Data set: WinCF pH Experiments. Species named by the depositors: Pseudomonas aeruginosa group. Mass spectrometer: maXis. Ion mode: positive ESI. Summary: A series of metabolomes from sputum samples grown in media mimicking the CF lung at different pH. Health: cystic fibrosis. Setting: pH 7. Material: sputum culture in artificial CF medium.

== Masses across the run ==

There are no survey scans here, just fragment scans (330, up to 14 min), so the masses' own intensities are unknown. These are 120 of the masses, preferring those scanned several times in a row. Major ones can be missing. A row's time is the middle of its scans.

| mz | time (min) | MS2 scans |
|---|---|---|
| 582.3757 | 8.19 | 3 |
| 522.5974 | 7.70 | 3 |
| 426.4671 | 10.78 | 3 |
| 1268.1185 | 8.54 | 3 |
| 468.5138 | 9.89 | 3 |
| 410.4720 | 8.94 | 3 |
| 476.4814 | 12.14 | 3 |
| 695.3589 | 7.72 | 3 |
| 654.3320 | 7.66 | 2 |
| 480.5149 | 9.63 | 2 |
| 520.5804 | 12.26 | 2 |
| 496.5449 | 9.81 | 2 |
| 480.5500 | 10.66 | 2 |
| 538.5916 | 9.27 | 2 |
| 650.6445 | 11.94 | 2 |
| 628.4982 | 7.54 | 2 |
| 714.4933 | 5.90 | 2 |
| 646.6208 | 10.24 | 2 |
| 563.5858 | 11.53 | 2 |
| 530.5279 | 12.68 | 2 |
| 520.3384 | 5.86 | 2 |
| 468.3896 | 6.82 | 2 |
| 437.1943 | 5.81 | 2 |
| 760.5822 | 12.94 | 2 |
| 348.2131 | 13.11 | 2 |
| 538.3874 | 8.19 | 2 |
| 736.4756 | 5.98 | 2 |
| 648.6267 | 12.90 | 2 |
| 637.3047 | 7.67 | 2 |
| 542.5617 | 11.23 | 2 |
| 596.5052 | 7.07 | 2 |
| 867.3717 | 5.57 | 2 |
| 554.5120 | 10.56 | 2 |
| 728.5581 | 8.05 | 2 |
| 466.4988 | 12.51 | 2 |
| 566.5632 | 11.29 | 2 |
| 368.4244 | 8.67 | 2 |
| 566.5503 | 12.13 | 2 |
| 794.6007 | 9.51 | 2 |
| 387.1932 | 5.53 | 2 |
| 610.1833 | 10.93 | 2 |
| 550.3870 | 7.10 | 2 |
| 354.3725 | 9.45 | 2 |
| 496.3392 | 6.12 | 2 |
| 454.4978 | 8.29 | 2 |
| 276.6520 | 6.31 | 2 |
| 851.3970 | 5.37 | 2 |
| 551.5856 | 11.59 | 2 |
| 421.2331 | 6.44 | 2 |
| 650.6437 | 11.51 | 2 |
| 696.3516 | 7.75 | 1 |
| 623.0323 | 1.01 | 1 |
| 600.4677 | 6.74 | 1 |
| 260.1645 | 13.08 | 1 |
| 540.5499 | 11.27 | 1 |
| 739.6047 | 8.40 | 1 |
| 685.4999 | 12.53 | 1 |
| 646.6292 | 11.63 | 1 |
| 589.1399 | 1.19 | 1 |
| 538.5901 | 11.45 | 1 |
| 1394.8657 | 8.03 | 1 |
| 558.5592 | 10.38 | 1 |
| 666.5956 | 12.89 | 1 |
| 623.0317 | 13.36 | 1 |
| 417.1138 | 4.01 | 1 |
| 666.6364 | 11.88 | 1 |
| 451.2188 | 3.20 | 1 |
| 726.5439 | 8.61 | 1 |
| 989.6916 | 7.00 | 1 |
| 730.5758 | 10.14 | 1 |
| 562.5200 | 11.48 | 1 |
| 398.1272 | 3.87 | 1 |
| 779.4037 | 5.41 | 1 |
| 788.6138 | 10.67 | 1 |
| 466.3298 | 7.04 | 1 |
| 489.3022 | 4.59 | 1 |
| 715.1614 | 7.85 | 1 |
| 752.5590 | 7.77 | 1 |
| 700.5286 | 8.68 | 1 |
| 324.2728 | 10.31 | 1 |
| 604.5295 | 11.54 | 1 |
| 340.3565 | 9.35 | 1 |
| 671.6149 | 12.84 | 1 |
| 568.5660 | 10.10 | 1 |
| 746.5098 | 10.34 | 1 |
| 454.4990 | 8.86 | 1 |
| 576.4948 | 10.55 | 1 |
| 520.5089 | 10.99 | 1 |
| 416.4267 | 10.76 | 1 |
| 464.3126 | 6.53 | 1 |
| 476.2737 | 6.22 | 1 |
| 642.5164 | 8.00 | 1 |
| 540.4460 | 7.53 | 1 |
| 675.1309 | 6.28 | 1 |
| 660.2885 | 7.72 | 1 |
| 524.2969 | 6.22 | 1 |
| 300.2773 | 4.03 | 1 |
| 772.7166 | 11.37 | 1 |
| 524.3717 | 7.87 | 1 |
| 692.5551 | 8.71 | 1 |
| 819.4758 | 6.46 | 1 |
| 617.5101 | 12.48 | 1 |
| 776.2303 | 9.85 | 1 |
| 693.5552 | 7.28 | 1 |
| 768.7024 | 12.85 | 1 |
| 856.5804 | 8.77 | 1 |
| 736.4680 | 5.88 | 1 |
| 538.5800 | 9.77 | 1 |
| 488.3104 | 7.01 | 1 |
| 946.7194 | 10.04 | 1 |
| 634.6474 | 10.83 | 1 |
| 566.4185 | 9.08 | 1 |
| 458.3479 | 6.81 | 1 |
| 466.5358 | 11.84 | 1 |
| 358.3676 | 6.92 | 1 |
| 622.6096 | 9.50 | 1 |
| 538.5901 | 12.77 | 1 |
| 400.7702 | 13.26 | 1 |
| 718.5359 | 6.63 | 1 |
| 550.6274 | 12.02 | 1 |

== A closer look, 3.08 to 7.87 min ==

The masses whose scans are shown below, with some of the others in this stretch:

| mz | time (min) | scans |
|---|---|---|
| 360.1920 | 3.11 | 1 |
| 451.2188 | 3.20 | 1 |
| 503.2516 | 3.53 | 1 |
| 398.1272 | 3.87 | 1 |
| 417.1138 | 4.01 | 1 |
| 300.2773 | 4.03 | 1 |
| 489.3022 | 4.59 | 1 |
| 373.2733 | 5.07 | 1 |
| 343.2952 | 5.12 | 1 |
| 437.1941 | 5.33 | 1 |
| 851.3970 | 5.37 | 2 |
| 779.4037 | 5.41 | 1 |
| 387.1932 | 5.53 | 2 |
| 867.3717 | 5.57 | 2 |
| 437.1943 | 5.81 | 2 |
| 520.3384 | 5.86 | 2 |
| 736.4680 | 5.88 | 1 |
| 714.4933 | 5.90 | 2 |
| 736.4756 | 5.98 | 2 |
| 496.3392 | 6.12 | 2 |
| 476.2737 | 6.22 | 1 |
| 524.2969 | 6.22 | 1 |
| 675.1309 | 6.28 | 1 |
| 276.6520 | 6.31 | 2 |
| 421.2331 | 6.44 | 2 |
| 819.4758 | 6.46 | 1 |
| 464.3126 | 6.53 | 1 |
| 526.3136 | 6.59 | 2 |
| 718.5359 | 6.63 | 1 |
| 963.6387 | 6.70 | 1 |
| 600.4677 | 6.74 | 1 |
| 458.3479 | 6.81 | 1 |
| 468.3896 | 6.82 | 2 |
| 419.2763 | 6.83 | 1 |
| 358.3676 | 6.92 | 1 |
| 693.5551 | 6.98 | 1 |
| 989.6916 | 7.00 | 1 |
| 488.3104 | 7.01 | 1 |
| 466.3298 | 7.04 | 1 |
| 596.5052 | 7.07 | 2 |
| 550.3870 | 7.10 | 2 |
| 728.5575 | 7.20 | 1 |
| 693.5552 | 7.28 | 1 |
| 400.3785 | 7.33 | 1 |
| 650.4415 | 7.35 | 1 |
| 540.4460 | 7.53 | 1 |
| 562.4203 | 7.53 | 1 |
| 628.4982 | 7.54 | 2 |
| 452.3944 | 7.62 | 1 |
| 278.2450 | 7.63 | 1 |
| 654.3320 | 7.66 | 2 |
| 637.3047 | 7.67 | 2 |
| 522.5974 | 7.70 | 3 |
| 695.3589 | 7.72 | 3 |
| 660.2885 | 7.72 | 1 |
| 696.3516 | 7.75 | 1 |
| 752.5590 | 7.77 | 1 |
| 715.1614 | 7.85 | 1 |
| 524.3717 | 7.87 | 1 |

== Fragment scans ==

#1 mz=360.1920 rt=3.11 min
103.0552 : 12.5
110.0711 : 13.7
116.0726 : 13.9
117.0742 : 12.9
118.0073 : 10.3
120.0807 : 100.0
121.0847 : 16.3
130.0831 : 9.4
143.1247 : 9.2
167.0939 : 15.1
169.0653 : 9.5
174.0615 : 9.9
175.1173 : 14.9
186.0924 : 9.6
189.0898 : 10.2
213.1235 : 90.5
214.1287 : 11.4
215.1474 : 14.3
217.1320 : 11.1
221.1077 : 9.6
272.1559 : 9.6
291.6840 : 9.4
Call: Likely formula C19H25N3O4 ([M+H]+, ion C19H26N3O4+). Confidence 0.82.
Peaks: 110.0711: C5H8N3+ | 120.0807: C8H10N+ | 167.0939: C9H13NO2+• | 169.0653: C12H9O+ | 189.0898: C12H13O2+ | 213.1235: C10H17N2O3+ | 217.1320: C13H17N2O+
Possible structures for C19H25N3O4 [M+H]+ (probability): Phe-Pro-Pro, NC(Cc1ccccc1)C(=O)N1CCCC1C(=O)N1CCCC1C(=O)O 38% | not listed 62%

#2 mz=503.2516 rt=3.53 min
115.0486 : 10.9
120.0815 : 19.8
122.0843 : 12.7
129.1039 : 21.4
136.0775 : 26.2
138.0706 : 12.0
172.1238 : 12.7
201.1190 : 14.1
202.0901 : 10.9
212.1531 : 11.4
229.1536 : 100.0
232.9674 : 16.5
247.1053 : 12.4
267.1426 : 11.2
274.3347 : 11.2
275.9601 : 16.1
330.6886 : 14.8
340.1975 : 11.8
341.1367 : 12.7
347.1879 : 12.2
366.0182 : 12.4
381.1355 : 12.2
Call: Ion formula probably C25H35N4O7+. A better scan would help confirm this.

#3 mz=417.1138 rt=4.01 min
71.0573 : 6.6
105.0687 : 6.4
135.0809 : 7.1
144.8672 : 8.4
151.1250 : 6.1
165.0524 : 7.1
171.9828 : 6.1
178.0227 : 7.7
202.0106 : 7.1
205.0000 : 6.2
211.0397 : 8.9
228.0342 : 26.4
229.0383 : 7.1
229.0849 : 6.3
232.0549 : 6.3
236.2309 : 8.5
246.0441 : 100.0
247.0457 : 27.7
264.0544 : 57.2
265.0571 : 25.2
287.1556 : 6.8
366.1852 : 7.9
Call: Low-mass fragments fit 135.0809 C9H11O+. Formula candidates: C16H21N2O11+ 0.19. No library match.

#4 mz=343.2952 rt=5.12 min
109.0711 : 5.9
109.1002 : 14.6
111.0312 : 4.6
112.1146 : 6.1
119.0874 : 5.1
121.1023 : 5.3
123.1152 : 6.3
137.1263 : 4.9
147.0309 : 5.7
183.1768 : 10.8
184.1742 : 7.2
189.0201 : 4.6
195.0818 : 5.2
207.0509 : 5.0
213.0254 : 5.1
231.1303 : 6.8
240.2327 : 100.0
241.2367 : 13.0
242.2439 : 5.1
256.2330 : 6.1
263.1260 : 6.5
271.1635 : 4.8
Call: Composition C19H39N2O3+; not identified further. Confidence 0.99. Likely class: Carboxylic acids and derivatives.
Peaks: 109.1002: C8H13+ | 240.2327: C15H30NO+

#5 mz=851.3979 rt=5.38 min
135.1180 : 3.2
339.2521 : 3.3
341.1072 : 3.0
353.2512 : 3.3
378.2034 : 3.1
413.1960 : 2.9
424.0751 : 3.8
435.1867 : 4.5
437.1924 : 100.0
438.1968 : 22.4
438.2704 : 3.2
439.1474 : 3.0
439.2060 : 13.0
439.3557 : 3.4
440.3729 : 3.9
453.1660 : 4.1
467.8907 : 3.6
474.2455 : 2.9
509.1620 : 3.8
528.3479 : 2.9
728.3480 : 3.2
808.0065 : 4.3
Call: Ion formula probably C48H60NaO12+. A better scan would help confirm this. Confidence 0.72.
Peaks: 435.1867: C19H31O11+

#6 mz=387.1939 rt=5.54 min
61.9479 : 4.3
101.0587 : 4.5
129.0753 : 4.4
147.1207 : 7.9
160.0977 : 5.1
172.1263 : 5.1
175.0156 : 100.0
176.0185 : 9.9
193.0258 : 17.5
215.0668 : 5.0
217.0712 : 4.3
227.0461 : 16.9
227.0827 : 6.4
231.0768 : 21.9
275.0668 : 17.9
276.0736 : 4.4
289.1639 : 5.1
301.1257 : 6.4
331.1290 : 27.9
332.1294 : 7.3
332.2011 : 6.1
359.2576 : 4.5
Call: Ion formula probably C19H32O6P+. Confidence 0.66.
Peaks: 101.0587: C5H9O2+ | 175.0156: C6H8O4P+ | 193.0258: C6H10O5P+ | 215.0668: C6H16O6P+ | 227.0461: C10H12O4P+ | 227.0827: C11H16O3P+ | 231.0768: C10H16O4P+ | 275.0668: C11H16O6P+ | 331.1290: C15H24O6P+
Possible structures for C19H31O6P [M+H]+ (probability): CC(C)(C)c1ccc(OP2(=O)OCC(CO)(CO)CO2)c(C(C)(C)C)c1 (in silico) 18% | not listed 82%

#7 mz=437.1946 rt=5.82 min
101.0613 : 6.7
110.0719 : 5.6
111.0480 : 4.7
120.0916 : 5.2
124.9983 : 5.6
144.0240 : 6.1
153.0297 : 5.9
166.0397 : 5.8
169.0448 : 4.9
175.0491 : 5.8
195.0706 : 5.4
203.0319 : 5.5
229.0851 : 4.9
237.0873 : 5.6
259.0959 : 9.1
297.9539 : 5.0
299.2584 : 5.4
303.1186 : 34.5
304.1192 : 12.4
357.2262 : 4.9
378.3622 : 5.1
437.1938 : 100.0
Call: Ion formula probably C24H30NaO6+. A better scan would help confirm this.

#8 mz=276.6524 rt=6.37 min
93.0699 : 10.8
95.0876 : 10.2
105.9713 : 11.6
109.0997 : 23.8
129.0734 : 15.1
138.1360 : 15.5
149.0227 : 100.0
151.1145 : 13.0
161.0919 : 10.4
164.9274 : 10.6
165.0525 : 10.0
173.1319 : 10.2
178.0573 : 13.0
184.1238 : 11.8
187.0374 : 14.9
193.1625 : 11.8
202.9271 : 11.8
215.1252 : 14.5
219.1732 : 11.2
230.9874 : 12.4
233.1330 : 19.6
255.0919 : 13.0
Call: Formula: undetermined. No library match.

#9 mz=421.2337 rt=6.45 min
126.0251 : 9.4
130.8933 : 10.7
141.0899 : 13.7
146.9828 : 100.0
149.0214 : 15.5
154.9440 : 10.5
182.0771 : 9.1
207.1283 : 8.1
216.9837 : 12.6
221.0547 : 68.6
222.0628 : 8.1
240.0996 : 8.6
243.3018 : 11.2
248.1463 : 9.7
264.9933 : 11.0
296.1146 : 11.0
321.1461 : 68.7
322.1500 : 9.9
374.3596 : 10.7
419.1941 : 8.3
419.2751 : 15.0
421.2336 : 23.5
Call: Composition C18H39NaO7P+; not identified further.

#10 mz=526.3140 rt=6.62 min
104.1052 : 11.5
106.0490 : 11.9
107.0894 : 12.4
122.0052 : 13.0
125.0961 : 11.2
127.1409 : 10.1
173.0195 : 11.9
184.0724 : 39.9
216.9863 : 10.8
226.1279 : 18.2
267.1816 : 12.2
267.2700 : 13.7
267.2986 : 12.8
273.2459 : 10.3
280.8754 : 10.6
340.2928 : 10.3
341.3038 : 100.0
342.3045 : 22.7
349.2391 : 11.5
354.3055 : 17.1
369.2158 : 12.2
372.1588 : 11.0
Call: Tentatively the lipid LPS 18:0 (C24H48NO9P, [M+H]+). Confidence 0.58.
Peaks: 106.0490: C3H8NO3+ | 125.0961: C8H13O+ | 184.0724: C5H15NO4P+ | 226.1279: C8H20NO6+ | 267.1816: C12H27O6+ | 273.2459: C19H31N+• | 341.3038: C21H41O3+ | 349.2391: C21H33O4+

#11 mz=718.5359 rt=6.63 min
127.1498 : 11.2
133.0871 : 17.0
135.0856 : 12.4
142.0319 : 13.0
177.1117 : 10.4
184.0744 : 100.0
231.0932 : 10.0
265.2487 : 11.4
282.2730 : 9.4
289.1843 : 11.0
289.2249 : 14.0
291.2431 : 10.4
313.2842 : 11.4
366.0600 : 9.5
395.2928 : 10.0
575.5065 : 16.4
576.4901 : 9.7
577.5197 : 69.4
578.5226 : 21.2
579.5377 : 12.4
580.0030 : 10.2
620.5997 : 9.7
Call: Composition C39H77NO8P+; not identified further. Confidence 0.98. Likely class: Glycerophospholipids.
Peaks: 395.2928: C20H44O5P+ | 575.5065: C37H67O4+ | 577.5197: C37H69O4+ | 579.5377: C37H71O4+

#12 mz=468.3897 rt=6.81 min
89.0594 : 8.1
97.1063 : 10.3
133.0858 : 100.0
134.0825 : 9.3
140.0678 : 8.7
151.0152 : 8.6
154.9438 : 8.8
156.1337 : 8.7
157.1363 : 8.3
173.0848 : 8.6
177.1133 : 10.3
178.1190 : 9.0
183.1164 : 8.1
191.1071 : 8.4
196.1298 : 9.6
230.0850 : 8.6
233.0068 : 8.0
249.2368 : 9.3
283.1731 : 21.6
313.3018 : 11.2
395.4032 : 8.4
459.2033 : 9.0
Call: Ion formula probably C24H54NO7+. Confidence 0.58.
Peaks: 183.1164: C14H15+ | 191.1071: C12H15O2+ | 283.1731: C12H27O7+
Possible structures for C24H50O7 [M+NH4]+ (probability): Hexaethylene glycol monododecyl ether, CCCCCCCCCCCCOCCOCCOCCOCCOCCOCCO 38% | not listed 62%

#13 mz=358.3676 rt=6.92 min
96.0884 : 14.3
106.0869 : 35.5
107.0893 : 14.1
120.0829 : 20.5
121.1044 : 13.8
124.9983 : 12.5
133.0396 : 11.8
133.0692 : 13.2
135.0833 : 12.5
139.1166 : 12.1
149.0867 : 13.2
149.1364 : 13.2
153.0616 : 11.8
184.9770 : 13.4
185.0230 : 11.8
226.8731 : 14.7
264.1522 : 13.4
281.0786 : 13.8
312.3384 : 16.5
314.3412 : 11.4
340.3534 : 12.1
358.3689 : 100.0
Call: Composition C22H48NO2+; not identified further. Some main peaks are unassigned, so the spectrum may be mixed.

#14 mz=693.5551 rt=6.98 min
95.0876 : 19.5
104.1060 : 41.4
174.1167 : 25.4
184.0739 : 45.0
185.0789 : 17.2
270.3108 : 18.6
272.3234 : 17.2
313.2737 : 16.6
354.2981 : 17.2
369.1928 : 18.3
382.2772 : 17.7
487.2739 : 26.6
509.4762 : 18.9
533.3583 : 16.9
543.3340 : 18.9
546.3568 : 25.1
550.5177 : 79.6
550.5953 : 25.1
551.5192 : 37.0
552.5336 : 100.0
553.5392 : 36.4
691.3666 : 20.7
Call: Neutral losses: C2H8NO4P to 552.5336. Low-mass fragments fit 104.1060 C5H14NO+. Commonly read as 104.1060 (choline), though other structures fit. Formula: undetermined. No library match.

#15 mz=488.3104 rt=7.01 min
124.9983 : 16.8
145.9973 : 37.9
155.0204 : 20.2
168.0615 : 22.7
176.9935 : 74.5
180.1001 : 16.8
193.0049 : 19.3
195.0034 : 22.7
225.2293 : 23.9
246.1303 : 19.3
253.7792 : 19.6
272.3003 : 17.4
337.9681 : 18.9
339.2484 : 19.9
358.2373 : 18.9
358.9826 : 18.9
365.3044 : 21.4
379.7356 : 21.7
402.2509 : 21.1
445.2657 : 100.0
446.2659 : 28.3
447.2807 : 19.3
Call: Probably LPE O-18:1, C23H48NO6P, as [M+Na]+.

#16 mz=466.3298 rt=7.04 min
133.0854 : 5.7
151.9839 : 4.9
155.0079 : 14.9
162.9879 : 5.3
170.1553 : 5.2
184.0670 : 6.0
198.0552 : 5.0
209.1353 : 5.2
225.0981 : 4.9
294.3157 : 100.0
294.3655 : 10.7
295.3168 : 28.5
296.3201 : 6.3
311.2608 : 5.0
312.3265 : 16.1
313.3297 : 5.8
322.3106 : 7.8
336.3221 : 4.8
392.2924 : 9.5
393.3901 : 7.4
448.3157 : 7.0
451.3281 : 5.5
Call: Elutes with scan 15, and together they fit one molecule, C23H48NO6P, as [M+Na]+ there and [M+H]+ here. Probably LPE O-18:1, C23H48NO6P, as [M+H]+. Confidence 0.75.
Peaks: 294.3157: C20H40N+ | 312.3265: C20H42NO+ | 322.3106: C21H40NO+ | 392.2924: C20H43NO4P+ | 448.3157: C23H47NO5P+

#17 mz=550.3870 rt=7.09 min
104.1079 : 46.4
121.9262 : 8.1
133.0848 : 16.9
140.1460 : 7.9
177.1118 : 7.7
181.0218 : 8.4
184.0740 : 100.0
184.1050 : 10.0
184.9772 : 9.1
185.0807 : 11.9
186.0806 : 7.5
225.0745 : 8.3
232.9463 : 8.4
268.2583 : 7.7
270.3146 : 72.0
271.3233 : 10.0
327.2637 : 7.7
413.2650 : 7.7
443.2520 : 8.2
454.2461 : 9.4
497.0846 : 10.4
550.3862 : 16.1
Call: LPC 20:1, C28H56NO7P, [M+H]+; lysophosphatidylcholine by its class-specific fragments. Double-bond position and branching are not determined.
Peaks: 104.1079: C5H14NO+ | 184.0740: C5H15NO4P+ | 185.0807: C9H13O4+ | 270.3146: C18H40N+ | 413.2650: C19H42O7P+ | 550.3862: C28H57NO7P+ (precursor)

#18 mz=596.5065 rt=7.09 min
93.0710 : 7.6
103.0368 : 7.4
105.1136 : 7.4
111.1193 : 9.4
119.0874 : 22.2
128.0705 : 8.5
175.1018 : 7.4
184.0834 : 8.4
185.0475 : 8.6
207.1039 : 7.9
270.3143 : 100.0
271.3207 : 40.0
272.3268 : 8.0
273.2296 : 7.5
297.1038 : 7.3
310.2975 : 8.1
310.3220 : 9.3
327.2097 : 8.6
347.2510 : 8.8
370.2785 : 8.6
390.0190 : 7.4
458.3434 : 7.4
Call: Low-mass fragments fit 105.1136 C3H13N4+. Formula: undetermined. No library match.

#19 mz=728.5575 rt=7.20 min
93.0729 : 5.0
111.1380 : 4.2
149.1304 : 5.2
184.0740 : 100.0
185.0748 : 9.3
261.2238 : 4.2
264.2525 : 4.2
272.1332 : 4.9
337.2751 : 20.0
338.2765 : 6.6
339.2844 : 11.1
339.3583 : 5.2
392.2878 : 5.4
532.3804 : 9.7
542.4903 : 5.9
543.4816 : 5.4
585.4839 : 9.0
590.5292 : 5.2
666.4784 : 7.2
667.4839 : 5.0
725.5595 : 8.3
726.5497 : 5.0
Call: Ion formula probably C41H79NO7P+. A better scan would help confirm this. Confidence 0.72.
Peaks: 184.0740: C5H15NO4P+ | 337.2751: C21H37O3+ | 542.4903: C36H64NO2+ | 585.4839: C38H65O4+ | 590.5292: C34H73NO4P+

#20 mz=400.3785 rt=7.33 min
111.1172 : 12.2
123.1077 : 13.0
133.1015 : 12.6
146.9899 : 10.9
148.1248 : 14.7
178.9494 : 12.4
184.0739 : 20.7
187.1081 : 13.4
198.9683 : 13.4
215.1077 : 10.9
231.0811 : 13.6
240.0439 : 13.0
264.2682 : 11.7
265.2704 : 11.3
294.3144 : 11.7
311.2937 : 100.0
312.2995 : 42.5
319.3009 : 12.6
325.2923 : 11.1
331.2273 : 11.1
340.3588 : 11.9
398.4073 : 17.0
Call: Ion formula probably C24H50NO3+.

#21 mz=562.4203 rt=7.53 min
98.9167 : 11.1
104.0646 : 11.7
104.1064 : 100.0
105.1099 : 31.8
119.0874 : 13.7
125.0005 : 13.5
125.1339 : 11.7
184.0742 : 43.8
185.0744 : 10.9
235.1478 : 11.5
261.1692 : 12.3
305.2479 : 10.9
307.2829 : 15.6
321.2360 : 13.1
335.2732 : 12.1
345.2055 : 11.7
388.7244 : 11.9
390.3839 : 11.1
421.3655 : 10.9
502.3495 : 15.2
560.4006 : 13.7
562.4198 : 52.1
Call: Low-mass fragments fit 104.1064 C5H14NO+. Commonly read as 104.1064 (choline), though other structures fit. Formula: undetermined. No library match.

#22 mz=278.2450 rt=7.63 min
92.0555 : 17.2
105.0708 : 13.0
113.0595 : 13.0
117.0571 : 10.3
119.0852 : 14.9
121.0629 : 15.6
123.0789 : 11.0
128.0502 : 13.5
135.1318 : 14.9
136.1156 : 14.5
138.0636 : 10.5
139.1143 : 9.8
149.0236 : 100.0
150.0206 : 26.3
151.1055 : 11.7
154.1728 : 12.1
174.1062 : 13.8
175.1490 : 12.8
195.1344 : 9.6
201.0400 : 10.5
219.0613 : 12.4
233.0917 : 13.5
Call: Formula: undetermined. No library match.

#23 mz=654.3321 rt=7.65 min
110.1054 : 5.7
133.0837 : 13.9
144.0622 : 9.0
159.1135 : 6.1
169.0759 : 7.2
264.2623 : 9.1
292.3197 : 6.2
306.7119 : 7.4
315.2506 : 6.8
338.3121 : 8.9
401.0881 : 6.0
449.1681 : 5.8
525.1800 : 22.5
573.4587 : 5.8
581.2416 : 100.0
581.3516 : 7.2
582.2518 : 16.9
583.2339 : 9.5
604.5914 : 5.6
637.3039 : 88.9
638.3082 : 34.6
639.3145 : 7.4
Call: Ion formula probably C33H54NO8P2+. This spectrum alone may not be enough to confirm it. Confidence 0.67.
Peaks: 315.2506: C18H35O4+ | 525.1800: C25H35O8P2+ | 581.2416: C29H43O8P2+ | 582.2518: C29H44O8P2+• | 637.3039: C33H51O8P2+
Possible structures for C33H50O8P2 [M+NH4]+ (probability): CC(C)(C)c1ccc(OP2(=O)OCC3(CO2)COP(=O)(Oc2ccc(C(C)(C)C)cc2C(C)(C)C)OC3)c(C(C)(C)C)c1 34% | not listed 66%

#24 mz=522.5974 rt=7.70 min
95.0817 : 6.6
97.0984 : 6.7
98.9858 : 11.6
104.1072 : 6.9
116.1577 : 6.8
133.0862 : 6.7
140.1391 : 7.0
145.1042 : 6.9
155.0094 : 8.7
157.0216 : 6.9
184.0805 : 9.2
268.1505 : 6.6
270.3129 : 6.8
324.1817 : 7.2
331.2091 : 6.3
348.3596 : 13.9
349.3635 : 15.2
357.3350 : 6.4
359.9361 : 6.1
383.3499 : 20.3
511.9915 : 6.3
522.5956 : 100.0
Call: Ion formula probably C36H76N+.

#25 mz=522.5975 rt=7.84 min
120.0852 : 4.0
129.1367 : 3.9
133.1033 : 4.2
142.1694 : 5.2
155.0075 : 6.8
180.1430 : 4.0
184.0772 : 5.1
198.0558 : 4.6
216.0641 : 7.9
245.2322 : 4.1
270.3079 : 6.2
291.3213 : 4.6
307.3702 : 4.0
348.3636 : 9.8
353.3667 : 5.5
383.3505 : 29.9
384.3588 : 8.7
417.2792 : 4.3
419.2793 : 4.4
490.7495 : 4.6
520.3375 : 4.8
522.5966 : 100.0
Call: Ion formula probably C36H76N+.

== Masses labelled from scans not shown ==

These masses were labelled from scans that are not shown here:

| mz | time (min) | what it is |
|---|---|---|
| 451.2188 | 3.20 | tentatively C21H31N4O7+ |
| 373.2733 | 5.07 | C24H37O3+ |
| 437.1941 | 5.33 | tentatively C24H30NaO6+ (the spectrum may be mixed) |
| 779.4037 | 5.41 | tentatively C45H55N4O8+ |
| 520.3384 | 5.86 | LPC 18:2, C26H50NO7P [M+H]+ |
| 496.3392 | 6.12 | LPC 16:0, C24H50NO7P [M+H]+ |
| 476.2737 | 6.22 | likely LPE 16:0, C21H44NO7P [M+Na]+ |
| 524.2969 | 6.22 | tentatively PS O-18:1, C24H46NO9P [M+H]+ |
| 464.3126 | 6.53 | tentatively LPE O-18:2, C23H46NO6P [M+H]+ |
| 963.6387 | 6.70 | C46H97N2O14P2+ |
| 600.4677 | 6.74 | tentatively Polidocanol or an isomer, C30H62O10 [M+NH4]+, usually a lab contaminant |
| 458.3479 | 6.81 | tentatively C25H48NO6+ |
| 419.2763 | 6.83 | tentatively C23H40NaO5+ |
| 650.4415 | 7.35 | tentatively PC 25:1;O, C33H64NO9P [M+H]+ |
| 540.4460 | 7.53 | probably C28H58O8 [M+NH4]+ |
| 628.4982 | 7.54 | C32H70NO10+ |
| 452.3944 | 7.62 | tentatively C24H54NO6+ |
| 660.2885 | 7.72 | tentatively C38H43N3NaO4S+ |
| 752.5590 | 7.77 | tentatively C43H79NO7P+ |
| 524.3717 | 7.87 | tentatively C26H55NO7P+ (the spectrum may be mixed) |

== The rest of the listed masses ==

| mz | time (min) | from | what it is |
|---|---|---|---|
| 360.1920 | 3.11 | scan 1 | probably C19H25N3O4 [M+H]+ |
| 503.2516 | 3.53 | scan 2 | tentatively C25H35N4O7+ |
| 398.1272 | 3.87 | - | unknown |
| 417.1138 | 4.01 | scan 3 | unknown |
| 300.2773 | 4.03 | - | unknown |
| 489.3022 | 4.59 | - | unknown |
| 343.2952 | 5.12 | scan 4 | C19H39N2O3+ |
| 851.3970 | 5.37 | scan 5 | tentatively C48H60NaO12+ |
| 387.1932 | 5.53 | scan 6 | tentatively C19H32O6P+ |
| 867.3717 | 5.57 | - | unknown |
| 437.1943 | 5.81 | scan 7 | tentatively C24H30NaO6+ |
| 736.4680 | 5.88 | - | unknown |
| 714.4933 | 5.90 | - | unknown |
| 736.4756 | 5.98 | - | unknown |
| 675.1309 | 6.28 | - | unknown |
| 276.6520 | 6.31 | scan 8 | unknown |
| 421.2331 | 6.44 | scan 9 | probably C18H39NaO7P+ |
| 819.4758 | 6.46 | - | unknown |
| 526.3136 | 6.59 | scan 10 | tentatively LPS 18:0, C24H48NO9P [M+H]+ |
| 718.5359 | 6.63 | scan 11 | C39H77NO8P+ |
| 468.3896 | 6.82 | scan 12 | tentatively C24H54NO7+ |
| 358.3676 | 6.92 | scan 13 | probably C22H48NO2+ (the spectrum may be mixed) |
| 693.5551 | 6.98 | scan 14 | unknown |
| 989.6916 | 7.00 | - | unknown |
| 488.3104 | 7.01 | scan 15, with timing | probably [M+Na]+ of the molecule that gives 466.3298 (likely LPE O-18:1) |
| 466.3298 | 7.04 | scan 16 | likely LPE O-18:1, C23H48NO6P [M+H]+ |
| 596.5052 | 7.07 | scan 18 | unknown |
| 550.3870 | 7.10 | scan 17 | LPC 20:1, C28H56NO7P [M+H]+ |
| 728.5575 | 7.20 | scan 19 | tentatively C41H79NO7P+ |
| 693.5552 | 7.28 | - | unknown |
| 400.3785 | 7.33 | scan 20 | tentatively C24H50NO3+ |
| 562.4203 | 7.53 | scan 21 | unknown |
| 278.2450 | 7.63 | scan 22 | unknown |
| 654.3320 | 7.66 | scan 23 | tentatively C33H54NO8P2+ |
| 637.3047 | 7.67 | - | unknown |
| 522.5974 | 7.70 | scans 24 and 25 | tentatively C36H76N+ |
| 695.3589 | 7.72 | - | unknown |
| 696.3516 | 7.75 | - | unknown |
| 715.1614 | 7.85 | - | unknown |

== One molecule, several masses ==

- At 7.04 min, 2 masses probably come from one molecule, likely LPE O-18:1 (C23H48NO6P): 466.3298 [M+H]+ and 488.3104 [M+Na]+.